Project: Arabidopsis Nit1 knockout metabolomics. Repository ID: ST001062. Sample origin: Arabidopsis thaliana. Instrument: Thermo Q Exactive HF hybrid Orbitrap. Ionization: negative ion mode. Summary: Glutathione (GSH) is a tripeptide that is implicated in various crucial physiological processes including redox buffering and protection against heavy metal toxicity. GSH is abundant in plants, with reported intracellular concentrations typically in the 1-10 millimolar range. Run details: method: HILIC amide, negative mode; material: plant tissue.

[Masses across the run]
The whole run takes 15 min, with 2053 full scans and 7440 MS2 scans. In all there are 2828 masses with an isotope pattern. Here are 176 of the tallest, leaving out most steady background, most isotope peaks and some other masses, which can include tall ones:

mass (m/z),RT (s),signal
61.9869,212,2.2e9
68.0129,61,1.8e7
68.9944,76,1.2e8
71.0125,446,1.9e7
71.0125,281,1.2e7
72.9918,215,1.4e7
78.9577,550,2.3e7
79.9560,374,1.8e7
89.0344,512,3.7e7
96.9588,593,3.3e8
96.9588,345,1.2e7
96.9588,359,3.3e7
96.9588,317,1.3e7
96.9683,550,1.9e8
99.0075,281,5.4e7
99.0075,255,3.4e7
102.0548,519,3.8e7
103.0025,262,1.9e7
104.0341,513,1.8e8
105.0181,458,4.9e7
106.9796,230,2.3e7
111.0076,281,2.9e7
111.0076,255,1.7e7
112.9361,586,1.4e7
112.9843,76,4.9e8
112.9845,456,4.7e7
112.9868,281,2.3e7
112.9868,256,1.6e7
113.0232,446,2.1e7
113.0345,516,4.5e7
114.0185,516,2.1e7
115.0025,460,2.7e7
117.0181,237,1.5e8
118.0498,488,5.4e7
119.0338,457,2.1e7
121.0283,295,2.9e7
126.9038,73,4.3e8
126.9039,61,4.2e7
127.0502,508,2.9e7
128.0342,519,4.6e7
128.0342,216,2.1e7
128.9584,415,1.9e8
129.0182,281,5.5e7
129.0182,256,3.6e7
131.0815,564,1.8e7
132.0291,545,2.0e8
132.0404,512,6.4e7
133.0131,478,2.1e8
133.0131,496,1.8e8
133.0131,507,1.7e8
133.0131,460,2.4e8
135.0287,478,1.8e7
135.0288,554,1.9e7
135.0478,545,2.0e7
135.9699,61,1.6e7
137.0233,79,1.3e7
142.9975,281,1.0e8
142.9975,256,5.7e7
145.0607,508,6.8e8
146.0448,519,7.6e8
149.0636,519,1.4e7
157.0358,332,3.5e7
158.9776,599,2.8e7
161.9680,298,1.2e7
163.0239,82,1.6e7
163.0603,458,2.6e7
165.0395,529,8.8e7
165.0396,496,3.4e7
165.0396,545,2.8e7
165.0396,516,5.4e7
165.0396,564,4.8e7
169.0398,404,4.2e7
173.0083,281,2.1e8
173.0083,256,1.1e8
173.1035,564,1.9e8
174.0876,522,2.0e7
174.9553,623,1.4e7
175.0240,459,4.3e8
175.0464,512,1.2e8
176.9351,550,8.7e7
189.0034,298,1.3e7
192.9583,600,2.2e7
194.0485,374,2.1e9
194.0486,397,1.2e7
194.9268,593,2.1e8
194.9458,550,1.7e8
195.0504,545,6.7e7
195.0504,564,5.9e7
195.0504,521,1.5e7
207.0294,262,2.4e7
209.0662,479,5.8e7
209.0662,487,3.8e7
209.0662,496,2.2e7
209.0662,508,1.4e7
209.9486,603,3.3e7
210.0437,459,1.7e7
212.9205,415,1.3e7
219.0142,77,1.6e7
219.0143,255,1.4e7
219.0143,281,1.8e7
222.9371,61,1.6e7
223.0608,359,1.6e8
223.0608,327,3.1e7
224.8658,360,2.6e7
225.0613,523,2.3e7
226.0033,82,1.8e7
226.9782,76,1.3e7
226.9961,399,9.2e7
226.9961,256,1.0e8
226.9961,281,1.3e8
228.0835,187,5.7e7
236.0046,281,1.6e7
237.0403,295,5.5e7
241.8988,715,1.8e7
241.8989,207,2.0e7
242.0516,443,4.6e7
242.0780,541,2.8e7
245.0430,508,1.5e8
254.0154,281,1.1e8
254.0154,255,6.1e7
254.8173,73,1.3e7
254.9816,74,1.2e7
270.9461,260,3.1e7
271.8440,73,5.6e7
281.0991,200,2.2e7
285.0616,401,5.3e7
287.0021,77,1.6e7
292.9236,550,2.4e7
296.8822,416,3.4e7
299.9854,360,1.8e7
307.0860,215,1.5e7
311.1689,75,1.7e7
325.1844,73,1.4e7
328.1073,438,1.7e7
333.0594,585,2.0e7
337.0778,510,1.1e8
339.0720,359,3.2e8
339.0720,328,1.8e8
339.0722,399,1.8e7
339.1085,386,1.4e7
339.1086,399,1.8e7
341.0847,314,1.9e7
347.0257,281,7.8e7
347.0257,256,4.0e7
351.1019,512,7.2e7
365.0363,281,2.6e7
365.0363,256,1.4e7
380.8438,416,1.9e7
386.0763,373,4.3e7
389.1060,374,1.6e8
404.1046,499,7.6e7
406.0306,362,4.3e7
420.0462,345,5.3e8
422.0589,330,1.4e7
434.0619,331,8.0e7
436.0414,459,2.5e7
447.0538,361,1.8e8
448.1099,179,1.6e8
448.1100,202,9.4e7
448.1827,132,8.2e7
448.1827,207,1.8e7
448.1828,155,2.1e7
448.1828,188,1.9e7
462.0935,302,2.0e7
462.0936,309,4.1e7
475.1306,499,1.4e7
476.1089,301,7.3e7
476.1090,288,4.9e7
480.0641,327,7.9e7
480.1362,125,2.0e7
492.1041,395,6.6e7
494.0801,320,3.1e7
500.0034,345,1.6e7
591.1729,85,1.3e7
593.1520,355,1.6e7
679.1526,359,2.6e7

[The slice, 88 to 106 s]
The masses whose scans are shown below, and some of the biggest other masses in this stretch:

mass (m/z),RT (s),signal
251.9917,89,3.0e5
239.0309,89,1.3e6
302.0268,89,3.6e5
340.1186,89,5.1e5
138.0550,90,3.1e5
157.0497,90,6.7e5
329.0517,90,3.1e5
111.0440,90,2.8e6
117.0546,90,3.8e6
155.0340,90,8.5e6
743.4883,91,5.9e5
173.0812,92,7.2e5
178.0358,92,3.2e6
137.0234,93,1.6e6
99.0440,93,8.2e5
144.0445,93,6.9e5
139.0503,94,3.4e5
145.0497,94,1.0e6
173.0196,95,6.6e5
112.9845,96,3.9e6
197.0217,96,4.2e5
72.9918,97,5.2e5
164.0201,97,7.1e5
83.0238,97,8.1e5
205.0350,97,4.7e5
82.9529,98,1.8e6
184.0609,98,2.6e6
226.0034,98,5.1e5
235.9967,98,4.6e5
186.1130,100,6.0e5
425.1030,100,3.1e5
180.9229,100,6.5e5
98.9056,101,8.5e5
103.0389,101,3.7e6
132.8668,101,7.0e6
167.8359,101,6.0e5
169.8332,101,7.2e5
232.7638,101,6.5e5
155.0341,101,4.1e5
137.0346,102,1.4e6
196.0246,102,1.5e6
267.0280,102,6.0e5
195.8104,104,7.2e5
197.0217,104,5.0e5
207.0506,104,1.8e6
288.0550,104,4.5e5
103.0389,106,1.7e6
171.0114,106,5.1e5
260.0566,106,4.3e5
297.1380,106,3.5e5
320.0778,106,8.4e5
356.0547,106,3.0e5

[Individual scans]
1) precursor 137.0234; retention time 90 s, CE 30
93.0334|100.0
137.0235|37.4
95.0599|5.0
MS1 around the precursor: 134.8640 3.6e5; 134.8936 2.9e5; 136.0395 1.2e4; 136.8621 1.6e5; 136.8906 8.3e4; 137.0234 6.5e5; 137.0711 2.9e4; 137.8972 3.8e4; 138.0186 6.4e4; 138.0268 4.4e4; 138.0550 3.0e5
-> C7H5O3-; most likely C7H6O3 as [M-H]-. No structure assigned. A better scan would help confirm this.
Fragment ions:
m/z 137.0235 precursor
m/z 93.0334 C6H5O- loss of CO2
Candidates for C7H6O3 [M-H]-, with the chance of each:
0.23 Salicylic acid, O=C(O)c1ccccc1O
0.12 4-Hydroxybenzoic acid, O=C(O)c1ccc(O)cc1
0.07 O=C(O)C1=CC(=CO)C=C1
0.07 3-hydroxybenzoic acid, O=C(O)c1cccc(O)c1
0.51 something else

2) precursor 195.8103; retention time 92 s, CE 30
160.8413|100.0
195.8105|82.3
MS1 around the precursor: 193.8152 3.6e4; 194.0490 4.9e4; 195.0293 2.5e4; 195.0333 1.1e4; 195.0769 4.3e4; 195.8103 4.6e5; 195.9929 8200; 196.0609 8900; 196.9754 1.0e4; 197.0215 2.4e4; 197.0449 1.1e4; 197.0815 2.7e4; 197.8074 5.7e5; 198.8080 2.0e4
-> Likely inorganic or metal-containing ion.

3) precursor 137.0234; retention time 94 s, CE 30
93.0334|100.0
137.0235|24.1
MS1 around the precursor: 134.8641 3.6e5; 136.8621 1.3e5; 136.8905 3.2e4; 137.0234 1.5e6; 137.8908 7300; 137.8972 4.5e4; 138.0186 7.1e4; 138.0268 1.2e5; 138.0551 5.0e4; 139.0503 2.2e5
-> C7H5O3-; most likely C7H6O3 as [M-H]-. No structure assigned. A better scan would help confirm this.
Fragment ions:
m/z 137.0235 precursor
m/z 93.0334 C6H5O- loss of CO2
Candidates for C7H6O3 [M-H]-, with the chance of each:
0.23 Salicylic acid, O=C(O)c1ccccc1O
0.12 4-Hydroxybenzoic acid, O=C(O)c1ccc(O)cc1
0.07 O=C(O)C1=CC(=CO)C=C1
0.07 3-hydroxybenzoic acid, O=C(O)c1cccc(O)c1
0.51 something else

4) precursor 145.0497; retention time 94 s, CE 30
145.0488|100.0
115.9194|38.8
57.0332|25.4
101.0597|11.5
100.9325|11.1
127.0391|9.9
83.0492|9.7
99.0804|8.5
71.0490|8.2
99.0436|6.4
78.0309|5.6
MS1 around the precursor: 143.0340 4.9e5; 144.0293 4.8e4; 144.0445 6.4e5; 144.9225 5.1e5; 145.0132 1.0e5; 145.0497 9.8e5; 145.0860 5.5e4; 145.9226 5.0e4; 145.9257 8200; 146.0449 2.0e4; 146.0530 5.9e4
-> Ion formula probably C6H9O4-.
Fragment ions:
m/z 145.0488 precursor
m/z 127.0391 C6H7O3- loss of H2O
m/z 101.0597 C5H9O2- loss of CO2
m/z 99.0436 C5H7O2- loss of CH2O2
m/z 83.0492 C5H7O- loss of CH2O3
m/z 71.0490 C4H7O- loss of C2H2O3
m/z 57.0332 C3H5O- loss of C3H4O3

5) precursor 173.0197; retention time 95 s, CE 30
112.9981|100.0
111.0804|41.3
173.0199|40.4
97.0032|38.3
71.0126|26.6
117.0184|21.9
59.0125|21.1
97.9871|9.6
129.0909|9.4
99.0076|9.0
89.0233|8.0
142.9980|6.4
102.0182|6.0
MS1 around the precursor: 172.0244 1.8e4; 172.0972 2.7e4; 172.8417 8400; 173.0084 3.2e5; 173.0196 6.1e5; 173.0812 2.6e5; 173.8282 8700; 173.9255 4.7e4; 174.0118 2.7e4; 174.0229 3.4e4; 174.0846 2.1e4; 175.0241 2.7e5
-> Mass differences fit C2H4O2 to 112.9981. Small ions: 142.9980 C5H3O5-, 102.0182 C3H4NO3-, 99.0076 C4H3O3-, 89.0233 C3H5O3-, 71.0126 C3H3O2-, 59.0125 C2H3O2-. The spectrum may be mixed.

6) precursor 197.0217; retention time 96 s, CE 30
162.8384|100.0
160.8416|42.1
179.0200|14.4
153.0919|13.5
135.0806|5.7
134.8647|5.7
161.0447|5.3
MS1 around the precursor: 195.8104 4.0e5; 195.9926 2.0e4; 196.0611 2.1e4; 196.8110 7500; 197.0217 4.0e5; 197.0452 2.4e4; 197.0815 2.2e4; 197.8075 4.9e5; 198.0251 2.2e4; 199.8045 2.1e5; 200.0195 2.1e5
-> Likely inorganic or metal-containing ion.

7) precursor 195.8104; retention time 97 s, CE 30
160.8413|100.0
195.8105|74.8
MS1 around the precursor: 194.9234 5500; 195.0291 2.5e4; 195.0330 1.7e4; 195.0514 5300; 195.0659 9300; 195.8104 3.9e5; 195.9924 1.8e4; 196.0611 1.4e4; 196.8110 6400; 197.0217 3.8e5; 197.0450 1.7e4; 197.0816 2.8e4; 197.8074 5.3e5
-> Likely inorganic or metal-containing ion. A better scan would help confirm this.

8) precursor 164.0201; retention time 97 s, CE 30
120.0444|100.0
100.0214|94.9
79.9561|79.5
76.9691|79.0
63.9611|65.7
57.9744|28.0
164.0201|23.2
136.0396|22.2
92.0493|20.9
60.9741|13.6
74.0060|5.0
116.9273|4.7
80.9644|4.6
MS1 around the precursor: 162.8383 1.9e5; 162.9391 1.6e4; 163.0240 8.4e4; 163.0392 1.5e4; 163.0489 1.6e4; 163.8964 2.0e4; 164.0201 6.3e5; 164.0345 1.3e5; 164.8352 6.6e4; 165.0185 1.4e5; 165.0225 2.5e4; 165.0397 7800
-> Likely inorganic or metal-containing ion.

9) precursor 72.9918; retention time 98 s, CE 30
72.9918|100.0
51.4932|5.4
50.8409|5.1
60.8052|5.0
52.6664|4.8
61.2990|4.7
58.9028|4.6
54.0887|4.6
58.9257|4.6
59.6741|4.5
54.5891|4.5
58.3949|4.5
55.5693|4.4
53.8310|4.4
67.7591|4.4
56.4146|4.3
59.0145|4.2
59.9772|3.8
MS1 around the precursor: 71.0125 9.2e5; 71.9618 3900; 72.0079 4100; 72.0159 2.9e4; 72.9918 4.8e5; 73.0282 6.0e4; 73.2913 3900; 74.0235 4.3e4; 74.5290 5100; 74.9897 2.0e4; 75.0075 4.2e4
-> Likely inorganic or metal-containing ion.

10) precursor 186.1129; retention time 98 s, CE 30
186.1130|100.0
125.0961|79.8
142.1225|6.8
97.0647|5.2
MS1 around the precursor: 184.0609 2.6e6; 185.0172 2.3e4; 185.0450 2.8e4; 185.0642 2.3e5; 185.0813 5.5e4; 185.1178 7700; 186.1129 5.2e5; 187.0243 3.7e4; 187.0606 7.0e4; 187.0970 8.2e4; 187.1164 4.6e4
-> Tentatively 9-amino-9-oxononanoic acid, NC(=O)CCCCCCCC(=O)O or a related isomer (C9H17NO3, [M-H]-). Likely class: Fatty Acyls.
Fragment ions:
m/z 186.1130 precursor
m/z 142.1225 C8H16NO- loss of CO2
m/z 125.0961 C8H13O- loss of CH3NO2
m/z 97.0647 C6H9O- loss of C3H7NO2
Candidates for C9H17NO3 [M-H]-, with the chance of each:
0.37 9-amino-9-oxononanoic acid, NC(=O)CCCCCCCC(=O)O
0.04 8-amino-2-methyl-8-oxooctanoic acid, CC(CCCCCC(N)=O)C(=O)O
0.59 something else

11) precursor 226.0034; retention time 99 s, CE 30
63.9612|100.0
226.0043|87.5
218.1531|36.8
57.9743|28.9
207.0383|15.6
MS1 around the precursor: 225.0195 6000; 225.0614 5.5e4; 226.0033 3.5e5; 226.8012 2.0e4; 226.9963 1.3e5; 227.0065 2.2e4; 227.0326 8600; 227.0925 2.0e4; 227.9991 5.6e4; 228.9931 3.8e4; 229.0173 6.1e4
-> Likely inorganic or metal-containing ion.

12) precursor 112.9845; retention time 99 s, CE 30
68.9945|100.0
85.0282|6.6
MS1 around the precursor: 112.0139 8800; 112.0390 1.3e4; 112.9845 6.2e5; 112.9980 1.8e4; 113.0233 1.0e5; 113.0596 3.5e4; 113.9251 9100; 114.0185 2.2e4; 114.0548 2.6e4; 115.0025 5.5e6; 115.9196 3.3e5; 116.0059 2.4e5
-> Composition C2F3O2-; not identified further. Likely class: Carboxylic acids and derivatives.
Fragment ions:
m/z 68.9945 CF3- loss of CO2

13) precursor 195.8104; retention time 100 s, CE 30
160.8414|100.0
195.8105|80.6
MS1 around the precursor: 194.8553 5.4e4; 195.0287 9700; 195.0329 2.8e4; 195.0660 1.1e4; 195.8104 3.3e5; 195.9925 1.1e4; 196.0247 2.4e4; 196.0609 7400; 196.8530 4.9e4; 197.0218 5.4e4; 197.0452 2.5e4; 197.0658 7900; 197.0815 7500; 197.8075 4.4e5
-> Likely inorganic or metal-containing ion.

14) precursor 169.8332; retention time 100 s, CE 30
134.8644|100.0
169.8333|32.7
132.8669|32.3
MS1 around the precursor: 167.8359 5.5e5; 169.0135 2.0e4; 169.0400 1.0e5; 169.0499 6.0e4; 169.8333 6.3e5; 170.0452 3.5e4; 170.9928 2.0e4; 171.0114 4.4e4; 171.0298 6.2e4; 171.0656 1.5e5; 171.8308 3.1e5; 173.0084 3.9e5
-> Likely inorganic or metal-containing ion. A better scan would help confirm this.

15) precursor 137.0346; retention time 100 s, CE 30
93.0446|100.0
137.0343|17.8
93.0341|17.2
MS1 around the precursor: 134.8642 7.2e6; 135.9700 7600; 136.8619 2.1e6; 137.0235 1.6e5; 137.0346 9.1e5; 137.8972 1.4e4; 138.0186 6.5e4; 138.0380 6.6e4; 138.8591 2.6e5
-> C6H5N2O2-; most likely C6H6N2O2 as [M-H]-. No structure assigned. A better scan would help confirm this. The spectrum may be mixed.
Fragment ions:
m/z 137.0343 precursor
m/z 93.0446 C5H5N2- loss of CO2
Candidates for C6H6N2O2 [M-H]-, with the chance of each:
0.06 6-aminonicotinic acid, Nc1ccc(C(=O)O)cn1
0.03 1H-1,4-diazepine-2-carboxylic acid, O=C(O)C1=CN=CC=CN1
0.03 Urocanic acid, O=C(O)C=Cc1cnc[nH]1
0.03 2-aminonicotinic acid, Nc1ncccc1C(=O)O
0.85 something else

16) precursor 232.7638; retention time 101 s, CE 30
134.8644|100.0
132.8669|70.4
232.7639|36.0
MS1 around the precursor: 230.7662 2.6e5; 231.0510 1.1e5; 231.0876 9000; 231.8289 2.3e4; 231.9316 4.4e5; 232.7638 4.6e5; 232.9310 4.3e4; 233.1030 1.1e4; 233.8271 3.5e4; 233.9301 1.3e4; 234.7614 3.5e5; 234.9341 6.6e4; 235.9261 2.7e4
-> Likely inorganic or metal-containing ion. A better scan would help confirm this.

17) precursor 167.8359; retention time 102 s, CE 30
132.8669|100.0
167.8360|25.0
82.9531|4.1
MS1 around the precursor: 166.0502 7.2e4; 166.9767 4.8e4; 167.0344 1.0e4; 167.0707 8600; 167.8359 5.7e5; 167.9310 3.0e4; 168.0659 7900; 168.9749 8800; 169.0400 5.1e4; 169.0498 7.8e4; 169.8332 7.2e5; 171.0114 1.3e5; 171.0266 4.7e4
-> Likely inorganic or metal-containing ion. A better scan would help confirm this.

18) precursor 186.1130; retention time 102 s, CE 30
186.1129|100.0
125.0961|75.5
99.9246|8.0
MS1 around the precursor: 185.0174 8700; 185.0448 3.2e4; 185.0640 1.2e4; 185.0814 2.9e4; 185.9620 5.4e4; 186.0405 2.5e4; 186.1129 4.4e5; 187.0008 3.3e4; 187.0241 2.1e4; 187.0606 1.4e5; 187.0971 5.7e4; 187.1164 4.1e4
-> Tentatively 9-amino-9-oxononanoic acid, NC(=O)CCCCCCCC(=O)O or a related isomer (C9H17NO3, [M-H]-).
Fragment ions:
m/z 186.1129 precursor
m/z 125.0961 C8H13O- loss of CH3NO2
Candidates for C9H17NO3 [M-H]-, with the chance of each:
0.36 9-amino-9-oxononanoic acid, NC(=O)CCCCCCCC(=O)O
0.04 8-amino-2-methyl-8-oxooctanoic acid, CC(CCCCCC(N)=O)C(=O)O
0.60 something else

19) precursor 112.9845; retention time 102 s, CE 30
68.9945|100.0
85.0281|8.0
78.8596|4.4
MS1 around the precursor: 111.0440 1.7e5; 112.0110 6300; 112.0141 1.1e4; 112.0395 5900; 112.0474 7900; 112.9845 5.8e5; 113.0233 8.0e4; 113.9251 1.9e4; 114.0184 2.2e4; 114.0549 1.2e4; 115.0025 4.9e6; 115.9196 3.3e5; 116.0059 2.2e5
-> Composition C2F3O2-; not identified further. Likely class: Carboxylic acids and derivatives.
Fragment ions:
m/z 68.9945 CF3- loss of CO2

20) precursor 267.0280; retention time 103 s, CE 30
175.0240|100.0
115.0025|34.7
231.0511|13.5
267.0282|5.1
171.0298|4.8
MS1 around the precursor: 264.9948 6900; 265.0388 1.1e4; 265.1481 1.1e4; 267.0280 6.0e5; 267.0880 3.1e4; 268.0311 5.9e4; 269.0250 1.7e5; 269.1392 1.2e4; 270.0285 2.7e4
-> Tentative formulas, best first: C9H12ClO7- 0.27. Small ions: 115.0025 C4H3O4-.

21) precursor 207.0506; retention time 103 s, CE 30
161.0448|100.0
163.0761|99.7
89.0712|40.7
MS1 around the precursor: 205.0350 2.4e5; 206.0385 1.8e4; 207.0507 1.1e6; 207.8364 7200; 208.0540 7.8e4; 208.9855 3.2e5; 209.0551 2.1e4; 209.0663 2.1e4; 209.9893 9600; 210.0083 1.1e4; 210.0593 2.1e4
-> Composition C7H11O7-; not identified further.

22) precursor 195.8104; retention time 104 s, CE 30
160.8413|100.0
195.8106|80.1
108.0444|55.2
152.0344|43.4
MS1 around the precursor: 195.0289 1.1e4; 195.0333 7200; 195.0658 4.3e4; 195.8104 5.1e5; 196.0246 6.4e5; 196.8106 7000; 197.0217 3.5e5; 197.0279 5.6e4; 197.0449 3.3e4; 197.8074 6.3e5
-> Likely inorganic or metal-containing ion. A better scan would help confirm this. The spectrum may be mixed.

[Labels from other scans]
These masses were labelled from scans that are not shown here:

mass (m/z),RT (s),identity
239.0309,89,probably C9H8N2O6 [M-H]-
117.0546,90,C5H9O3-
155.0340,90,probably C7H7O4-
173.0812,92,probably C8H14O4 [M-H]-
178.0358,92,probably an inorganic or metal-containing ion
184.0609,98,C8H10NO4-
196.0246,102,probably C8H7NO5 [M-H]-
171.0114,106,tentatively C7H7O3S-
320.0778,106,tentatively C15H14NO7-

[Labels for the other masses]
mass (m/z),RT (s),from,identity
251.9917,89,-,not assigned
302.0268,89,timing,probably [M+NO3]- of the molecule that gives 239.0309 (C9H8N2O6)
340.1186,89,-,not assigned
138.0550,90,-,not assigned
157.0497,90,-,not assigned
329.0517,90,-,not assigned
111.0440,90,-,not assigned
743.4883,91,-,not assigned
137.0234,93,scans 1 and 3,probably C7H6O3 [M-H]-
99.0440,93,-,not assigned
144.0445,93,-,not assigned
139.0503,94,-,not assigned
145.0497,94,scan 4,tentatively C6H9O4-
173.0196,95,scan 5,not assigned
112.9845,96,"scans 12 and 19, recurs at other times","C2F3O2- (perhaps background, or a peak's tail)"
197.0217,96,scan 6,probably an inorganic or metal-containing ion
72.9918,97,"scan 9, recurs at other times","probably an inorganic or metal-containing ion (perhaps background, or a peak's tail)"
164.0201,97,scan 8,probably an inorganic or metal-containing ion
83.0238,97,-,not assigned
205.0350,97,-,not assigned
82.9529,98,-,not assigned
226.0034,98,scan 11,probably an inorganic or metal-containing ion
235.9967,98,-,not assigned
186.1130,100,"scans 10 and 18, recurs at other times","tentatively 9-amino-9-oxononanoic acid or an isomer, C9H17NO3 [M-H]- (perhaps background, or a peak's tail)"
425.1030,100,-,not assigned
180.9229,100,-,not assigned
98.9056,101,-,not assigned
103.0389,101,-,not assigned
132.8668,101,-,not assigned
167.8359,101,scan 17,probably an inorganic or metal-containing ion
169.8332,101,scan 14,probably an inorganic or metal-containing ion
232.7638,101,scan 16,probably an inorganic or metal-containing ion
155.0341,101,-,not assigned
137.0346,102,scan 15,probably C6H6N2O2 [M-H]- (the spectrum may be mixed)
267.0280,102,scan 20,not assigned
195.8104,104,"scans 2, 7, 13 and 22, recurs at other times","probably an inorganic or metal-containing ion (perhaps background, or a peak's tail)"
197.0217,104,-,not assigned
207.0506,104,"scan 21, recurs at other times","probably C7H11O7- (perhaps background, or a peak's tail)"
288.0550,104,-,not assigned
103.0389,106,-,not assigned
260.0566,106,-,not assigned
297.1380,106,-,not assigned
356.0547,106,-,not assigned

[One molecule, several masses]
- At 89 s, 2 masses probably come from one molecule, C9H8N2O6: 239.0309 [M-H]- and 302.0268 [M+NO3]-.